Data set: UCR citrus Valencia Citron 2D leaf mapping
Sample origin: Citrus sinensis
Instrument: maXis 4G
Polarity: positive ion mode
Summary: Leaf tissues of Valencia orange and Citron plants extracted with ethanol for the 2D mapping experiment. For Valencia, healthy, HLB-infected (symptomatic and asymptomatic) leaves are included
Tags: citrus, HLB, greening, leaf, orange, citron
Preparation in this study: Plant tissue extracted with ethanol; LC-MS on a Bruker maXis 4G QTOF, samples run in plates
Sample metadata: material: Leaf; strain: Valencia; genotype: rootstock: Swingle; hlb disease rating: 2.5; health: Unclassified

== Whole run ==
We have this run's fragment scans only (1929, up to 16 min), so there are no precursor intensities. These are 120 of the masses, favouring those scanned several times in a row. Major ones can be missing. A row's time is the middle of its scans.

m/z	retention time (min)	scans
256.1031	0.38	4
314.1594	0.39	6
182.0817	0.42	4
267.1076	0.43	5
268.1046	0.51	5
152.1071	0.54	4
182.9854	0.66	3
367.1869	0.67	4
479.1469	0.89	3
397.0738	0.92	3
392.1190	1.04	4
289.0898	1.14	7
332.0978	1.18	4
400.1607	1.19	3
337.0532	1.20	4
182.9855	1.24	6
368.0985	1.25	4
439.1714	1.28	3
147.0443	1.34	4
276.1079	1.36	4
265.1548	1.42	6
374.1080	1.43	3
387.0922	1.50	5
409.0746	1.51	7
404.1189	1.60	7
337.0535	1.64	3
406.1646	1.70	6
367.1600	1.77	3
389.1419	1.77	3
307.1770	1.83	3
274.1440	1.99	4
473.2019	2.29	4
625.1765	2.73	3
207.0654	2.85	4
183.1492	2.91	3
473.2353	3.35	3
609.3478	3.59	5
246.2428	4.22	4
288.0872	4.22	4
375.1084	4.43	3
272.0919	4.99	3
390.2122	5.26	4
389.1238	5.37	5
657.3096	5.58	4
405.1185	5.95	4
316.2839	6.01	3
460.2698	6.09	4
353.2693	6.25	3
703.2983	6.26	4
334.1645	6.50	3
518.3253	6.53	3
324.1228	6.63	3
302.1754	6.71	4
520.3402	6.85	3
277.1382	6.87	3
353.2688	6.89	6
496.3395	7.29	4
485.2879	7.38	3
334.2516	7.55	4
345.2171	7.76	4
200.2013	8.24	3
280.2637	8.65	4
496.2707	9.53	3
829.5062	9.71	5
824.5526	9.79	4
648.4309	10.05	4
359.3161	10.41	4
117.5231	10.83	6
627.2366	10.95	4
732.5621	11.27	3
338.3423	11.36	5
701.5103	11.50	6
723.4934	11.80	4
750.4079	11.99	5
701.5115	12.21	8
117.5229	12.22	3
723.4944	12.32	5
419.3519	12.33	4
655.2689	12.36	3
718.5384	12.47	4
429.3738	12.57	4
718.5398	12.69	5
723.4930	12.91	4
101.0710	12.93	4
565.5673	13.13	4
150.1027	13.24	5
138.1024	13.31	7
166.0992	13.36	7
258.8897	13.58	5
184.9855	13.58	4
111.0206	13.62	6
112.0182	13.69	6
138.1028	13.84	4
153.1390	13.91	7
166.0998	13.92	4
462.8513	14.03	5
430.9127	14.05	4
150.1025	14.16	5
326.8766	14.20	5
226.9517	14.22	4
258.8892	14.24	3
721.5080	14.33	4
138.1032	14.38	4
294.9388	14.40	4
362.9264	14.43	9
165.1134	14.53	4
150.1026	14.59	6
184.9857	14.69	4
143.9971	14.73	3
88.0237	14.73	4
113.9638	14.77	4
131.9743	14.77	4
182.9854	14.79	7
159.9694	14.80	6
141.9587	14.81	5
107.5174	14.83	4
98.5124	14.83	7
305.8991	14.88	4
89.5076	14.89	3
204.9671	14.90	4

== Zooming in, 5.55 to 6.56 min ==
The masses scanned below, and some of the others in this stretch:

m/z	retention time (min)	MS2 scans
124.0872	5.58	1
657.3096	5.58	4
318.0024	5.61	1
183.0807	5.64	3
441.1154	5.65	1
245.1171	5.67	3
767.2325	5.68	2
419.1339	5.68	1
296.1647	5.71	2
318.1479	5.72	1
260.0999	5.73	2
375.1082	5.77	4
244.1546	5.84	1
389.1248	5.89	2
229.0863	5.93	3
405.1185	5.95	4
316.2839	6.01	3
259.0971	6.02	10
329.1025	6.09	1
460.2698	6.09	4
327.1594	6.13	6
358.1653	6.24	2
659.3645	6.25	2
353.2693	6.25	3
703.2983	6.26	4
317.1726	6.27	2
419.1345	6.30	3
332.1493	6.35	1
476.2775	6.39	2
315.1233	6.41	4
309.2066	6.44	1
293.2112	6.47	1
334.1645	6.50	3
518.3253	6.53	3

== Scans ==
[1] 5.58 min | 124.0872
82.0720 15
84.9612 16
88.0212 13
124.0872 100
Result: C6H10N3+; most likely C6H9N3 as [M+H]+. No structure assigned.

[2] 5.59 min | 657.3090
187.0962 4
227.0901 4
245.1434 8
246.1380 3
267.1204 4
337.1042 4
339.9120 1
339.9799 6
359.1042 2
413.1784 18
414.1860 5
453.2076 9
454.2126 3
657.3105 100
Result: Best ion formula, uncertain: C30H50NaO14+. Confidence 0.51.
Peak formulas, by exact mass: 657.3105: C30H50NaO14+ (precursor); 413.1784: C18H30NaO9+; 267.1204: C12H20NaO5+; 227.0901: C9H16NaO5+; 187.0962: C9H15O4+

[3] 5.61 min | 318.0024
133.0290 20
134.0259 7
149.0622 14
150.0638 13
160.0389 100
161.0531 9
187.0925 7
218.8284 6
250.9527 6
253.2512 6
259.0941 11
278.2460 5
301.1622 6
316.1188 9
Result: Ion formula C11H13NO4PS2+; adduct and structure open.

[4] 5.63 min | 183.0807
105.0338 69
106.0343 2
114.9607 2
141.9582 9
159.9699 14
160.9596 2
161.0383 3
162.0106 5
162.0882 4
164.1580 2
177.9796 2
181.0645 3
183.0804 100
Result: Best structure, with high confidence: Benzophenone, O=C(c1ccccc1)c1ccccc1 (C13H10O, [M+H]+). Confidence 0.91. Likely class: Benzene and substituted derivatives.
Peak formulas, by exact mass: 183.0804: C13H11O+ (precursor); 105.0338: C7H5O+ benzoyl
Ranked candidates for C13H10O [M+H]+: Benzophenone, O=C(c1ccccc1)c1ccccc1 (0.91); none of these (0.09)

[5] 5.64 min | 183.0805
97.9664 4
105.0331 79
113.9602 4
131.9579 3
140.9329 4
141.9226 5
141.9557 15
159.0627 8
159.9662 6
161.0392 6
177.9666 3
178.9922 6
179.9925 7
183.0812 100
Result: [M+H]+ of C13H10O, probably Benzophenone, O=C(c1ccccc1)c1ccccc1. Confidence 0.90. Likely class: Benzene and substituted derivatives.
Peak formulas, by exact mass: 183.0812: C13H11O+ (precursor); 105.0331: C7H5O+ benzoyl
Ranked candidates for C13H10O [M+H]+: Benzophenone, O=C(c1ccccc1)c1ccccc1 (0.90); none of these (0.10)

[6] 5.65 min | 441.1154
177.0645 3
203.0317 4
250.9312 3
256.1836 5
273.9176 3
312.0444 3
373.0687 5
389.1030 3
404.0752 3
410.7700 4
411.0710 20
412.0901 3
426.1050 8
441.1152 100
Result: Best ion formula, uncertain: C21H22NaO9+. A better scan would help confirm this.

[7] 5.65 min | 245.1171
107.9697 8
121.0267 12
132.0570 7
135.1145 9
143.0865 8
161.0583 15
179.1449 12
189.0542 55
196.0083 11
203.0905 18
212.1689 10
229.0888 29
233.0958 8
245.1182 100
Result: Best ion formula, uncertain: C15H17O3+.

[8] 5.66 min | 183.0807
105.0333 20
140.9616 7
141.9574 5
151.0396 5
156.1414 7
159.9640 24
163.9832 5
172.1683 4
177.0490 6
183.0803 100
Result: Best ion formula, uncertain: C13H11O+.

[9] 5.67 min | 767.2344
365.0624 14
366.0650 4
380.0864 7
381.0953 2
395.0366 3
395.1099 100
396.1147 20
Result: Ion formula C40H40NaO14+; adduct and structure open. Confidence 1.00. Likely class: Flavonoids.
Peak formulas, by exact mass: 395.1099: C20H20NaO7+; 365.0624: C18H14NaO7+

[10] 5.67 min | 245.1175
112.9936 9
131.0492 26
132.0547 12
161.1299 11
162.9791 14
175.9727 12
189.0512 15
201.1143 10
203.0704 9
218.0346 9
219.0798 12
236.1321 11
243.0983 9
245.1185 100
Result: Tentatively Osthole, COc1ccc2ccc(=O)oc2c1CC=C(C)C or a related isomer (C15H16O3, [M+H]+).

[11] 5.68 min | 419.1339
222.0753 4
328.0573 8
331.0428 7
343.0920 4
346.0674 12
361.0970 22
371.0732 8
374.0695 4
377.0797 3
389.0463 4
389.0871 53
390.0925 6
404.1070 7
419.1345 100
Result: C21H23O9+; most likely C21H22O9 as [M+H]+. No structure assigned. Confidence 0.90. Likely class: Flavonoids.
Peak formulas, by exact mass: 419.1345: C21H23O9+ (precursor); 389.0871: C19H17O9+ (loss of C2H6); 346.0674: C17H14O8+•; 328.0573: C17H12O7+•
Ranked candidates for C21H22O9 [M+H]+: 7-Hydroxy-3,3',4',5,6,8-hexamethoxyflavone, COc1ccc(-c2oc3c(OC)c(O)c(OC)c(OC)c3c(=O)c2OC)cc1OC (0.04); 6-Hydroxy-3,3',4',5,7,8-hexamethoxyflavone, COc1ccc(-c2oc3c(OC)c(OC)c(O)c(OC)c3c(=O)c2OC)cc1OC (0.03); Natsudaidain, COc1ccc(-c2oc3c(OC)c(OC)c(OC)c(OC)c3c(=O)c2O)cc1OC (0.03); none of these (0.90)

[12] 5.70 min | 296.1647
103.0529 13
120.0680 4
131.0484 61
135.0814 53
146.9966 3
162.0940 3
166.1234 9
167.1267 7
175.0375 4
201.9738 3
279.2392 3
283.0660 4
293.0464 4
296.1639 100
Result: Ion formula C19H22NO2+; adduct and structure open. A better scan would help confirm this.

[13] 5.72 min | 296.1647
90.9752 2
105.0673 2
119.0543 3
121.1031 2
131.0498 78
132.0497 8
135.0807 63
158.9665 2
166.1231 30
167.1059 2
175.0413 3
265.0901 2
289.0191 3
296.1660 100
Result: C19H22NO2+; most likely C19H21NO2 as [M+H]+. No structure assigned. A better scan would help confirm this. Confidence 0.85.
Peak formulas, by exact mass: 296.1660: C19H22NO2+ (precursor); 166.1231: C10H16NO+; 135.0807: C9H11O+; 131.0498: C9H7O+
Ranked candidates for C19H21NO2 [M+H]+: Herclavine, COc1ccc(CCN(C)C(=O)C=Cc2ccccc2)cc1 (0.34); CC(NC(=O)C=Cc1ccccc1)=C1C(=O)CC2C1C2(C)C (0.05); none of these (0.61)

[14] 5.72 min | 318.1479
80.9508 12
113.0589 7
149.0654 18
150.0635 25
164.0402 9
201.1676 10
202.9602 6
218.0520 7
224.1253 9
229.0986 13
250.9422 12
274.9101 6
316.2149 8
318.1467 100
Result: Best ion formula, uncertain: C19H21NNaO2+. This ion alone may not settle the call.

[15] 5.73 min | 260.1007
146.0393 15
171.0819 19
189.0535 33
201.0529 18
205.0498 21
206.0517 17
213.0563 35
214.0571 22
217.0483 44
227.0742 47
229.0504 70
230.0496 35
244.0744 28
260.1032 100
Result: Best ion formula, uncertain: C15H15O4+. The selected precursor is its M+1 isotope peak.

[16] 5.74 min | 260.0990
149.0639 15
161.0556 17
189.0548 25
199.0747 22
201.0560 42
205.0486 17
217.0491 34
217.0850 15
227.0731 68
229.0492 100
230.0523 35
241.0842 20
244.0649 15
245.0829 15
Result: Unassigned.

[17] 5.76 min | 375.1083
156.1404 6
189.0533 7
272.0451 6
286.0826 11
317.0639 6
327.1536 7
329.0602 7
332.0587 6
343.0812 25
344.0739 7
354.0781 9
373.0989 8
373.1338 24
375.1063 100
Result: Best ion formula, uncertain: C19H19O8+.

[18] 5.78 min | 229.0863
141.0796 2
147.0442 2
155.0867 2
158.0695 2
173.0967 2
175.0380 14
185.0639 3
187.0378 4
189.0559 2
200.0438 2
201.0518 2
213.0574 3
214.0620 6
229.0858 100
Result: Ion formula C14H13O3+; adduct and structure open. A better scan would help confirm this.

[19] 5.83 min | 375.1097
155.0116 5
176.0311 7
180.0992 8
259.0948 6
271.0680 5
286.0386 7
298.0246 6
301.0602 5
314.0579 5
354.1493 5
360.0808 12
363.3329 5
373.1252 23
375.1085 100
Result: Best ion formula, uncertain: C19H19O8+. A better scan would help confirm this.

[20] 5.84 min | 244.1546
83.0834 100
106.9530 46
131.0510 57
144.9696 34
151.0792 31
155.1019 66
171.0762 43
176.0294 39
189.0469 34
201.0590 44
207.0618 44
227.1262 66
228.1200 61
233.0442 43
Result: Best ion formula, uncertain: C12H22NO4+. Some main peaks are unassigned, so the spectrum may be mixed.

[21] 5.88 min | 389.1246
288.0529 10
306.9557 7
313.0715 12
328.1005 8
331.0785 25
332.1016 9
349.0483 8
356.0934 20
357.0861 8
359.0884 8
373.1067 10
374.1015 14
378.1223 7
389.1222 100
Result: Best ion formula, uncertain: C20H21O8+. A better scan would help confirm this.

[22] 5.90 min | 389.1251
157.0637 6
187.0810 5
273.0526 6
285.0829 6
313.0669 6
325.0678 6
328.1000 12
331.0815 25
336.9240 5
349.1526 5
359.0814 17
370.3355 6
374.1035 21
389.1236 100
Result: Best ion formula, uncertain: C20H21O8+. A better scan would help confirm this.

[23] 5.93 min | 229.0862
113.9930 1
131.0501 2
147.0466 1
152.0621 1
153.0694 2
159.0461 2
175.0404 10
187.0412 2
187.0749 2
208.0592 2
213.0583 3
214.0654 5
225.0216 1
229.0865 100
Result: Ion formula C14H13O3+; adduct and structure open.

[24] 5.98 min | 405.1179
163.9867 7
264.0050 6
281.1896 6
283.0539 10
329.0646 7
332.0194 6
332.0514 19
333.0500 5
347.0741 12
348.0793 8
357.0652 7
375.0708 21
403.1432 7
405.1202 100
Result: Best ion formula, uncertain: C20H21O9+. A better scan would help confirm this.

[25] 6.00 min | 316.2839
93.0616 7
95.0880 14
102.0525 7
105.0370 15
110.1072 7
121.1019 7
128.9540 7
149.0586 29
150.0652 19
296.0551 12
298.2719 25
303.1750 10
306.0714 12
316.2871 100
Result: Unknown.

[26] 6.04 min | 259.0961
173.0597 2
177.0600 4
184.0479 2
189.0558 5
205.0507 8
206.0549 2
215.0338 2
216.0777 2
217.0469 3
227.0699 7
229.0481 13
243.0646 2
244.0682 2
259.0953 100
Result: Precursor loses CH4O to 227.0699.

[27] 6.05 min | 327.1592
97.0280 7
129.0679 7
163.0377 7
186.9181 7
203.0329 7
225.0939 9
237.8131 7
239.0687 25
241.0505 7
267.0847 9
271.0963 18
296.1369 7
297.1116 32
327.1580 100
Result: C20H23O4+; most likely C20H22O4 as [M+H]+. No structure assigned.

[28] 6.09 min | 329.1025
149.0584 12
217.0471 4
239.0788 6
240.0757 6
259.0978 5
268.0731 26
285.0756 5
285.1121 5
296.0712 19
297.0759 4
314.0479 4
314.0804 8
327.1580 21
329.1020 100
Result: C18H17O6+; most likely C18H16O6 as [M+H]+. No structure assigned.

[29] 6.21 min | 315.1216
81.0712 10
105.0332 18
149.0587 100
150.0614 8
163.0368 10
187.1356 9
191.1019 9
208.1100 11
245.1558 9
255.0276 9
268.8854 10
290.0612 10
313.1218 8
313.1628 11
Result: Best ion formula, uncertain: C18H19O5+. A better scan would help confirm this.

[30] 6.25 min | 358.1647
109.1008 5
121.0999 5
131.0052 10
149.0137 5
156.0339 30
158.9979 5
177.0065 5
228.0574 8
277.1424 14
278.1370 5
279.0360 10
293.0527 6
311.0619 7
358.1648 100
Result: Best ion formula, uncertain: C20H24NO5+. A better scan would help confirm this.

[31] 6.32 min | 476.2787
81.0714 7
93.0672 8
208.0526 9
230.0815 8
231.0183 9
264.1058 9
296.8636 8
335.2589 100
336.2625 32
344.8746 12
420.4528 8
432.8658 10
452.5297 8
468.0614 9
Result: Level 3: LPE 18:3 | C23H42NO7P | [M+H]+. Double-bond position and branching are not determined.
Peak formulas, by exact mass: 335.2589: C21H35O3+; 230.0815: C13H12NO3+

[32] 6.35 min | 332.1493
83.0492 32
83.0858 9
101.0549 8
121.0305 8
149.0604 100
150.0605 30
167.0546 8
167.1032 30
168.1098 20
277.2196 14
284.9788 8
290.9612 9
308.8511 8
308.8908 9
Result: Ion formula C18H22NO5+; adduct and structure open. Confidence 0.96.
Peak formulas, by exact mass: 149.0604: C9H9O2+; 83.0858: C6H11+; 83.0492: C5H7O+

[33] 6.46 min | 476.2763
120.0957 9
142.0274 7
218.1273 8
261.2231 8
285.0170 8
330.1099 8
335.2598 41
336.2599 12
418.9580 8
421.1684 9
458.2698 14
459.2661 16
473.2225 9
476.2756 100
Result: Lipid: LPE 18:3 (C23H42NO7P, [M+H]+). Double-bond position and branching are not determined.
Peak formulas, by exact mass: 476.2756: C23H43NO7P+ (precursor); 335.2598: C21H35O3+; 142.0274: C2H9NO4P+

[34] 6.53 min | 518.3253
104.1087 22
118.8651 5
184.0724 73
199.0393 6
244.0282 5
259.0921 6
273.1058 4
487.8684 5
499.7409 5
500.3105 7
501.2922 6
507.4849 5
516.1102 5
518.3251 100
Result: lysophosphatidylcholine; LPC 18:3; C26H48NO7P; [M+H]+. Double-bond position and branching are not determined.
Peak formulas, by exact mass: 518.3251: C26H49NO7P+ (precursor); 199.0393: C12H7O3+

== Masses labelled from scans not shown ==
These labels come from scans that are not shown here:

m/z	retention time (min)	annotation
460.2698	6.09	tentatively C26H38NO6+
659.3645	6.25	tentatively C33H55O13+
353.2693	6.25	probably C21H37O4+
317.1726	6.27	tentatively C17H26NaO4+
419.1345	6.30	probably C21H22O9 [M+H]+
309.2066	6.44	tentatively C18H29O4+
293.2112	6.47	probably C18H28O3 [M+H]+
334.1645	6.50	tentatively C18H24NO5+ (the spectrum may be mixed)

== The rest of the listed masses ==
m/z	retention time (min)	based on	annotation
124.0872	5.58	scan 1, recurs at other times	probably C6H9N3 [M+H]+ (perhaps background, or a peak's tail)
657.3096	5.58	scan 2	tentatively C30H50NaO14+
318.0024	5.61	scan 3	probably C11H13NO4PS2+
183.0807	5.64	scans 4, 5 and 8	Benzophenone, C13H10O [M+H]+, usually a lab contaminant
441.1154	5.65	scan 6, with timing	probably [M+Na]+ of the molecule that gives 419.1339 (C21H22O9)
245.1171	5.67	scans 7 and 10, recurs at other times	tentatively Osthole or an isomer, C15H16O3 [M+H]+ (perhaps background, or a peak's tail)
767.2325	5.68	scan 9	C40H40NaO14+
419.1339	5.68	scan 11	probably C21H22O9 [M+H]+
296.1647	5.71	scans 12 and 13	probably C19H21NO2 [M+H]+
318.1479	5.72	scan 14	tentatively C19H21NNaO2+
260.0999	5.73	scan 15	perhaps an isotope peak of C15H15O4+
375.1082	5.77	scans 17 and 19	tentatively C19H19O8+
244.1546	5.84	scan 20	tentatively C12H22NO4+ (the spectrum may be mixed)
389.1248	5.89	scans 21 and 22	tentatively C20H21O8+
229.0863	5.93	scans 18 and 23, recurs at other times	probably C14H13O3+ (perhaps background, or a peak's tail)
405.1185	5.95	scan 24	tentatively C20H21O9+
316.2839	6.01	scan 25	not assigned
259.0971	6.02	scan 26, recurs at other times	not assigned (perhaps background, or a peak's tail)
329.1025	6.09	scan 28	probably C18H16O6 [M+H]+
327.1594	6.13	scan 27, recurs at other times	probably C20H22O4 [M+H]+ (perhaps background, or a peak's tail)
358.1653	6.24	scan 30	tentatively C20H24NO5+
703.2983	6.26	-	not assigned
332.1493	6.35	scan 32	C18H22NO5+
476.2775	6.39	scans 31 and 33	LPE 18:3, C23H42NO7P [M+H]+
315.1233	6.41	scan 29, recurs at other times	tentatively C18H19O5+ (perhaps background, or a peak's tail)
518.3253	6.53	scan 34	LPC 18:3, C26H48NO7P [M+H]+

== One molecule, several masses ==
- At 5.68 min, 2 masses probably come from one molecule, C21H22O9: 419.1339 [M+H]+ and 441.1154 [M+Na]+.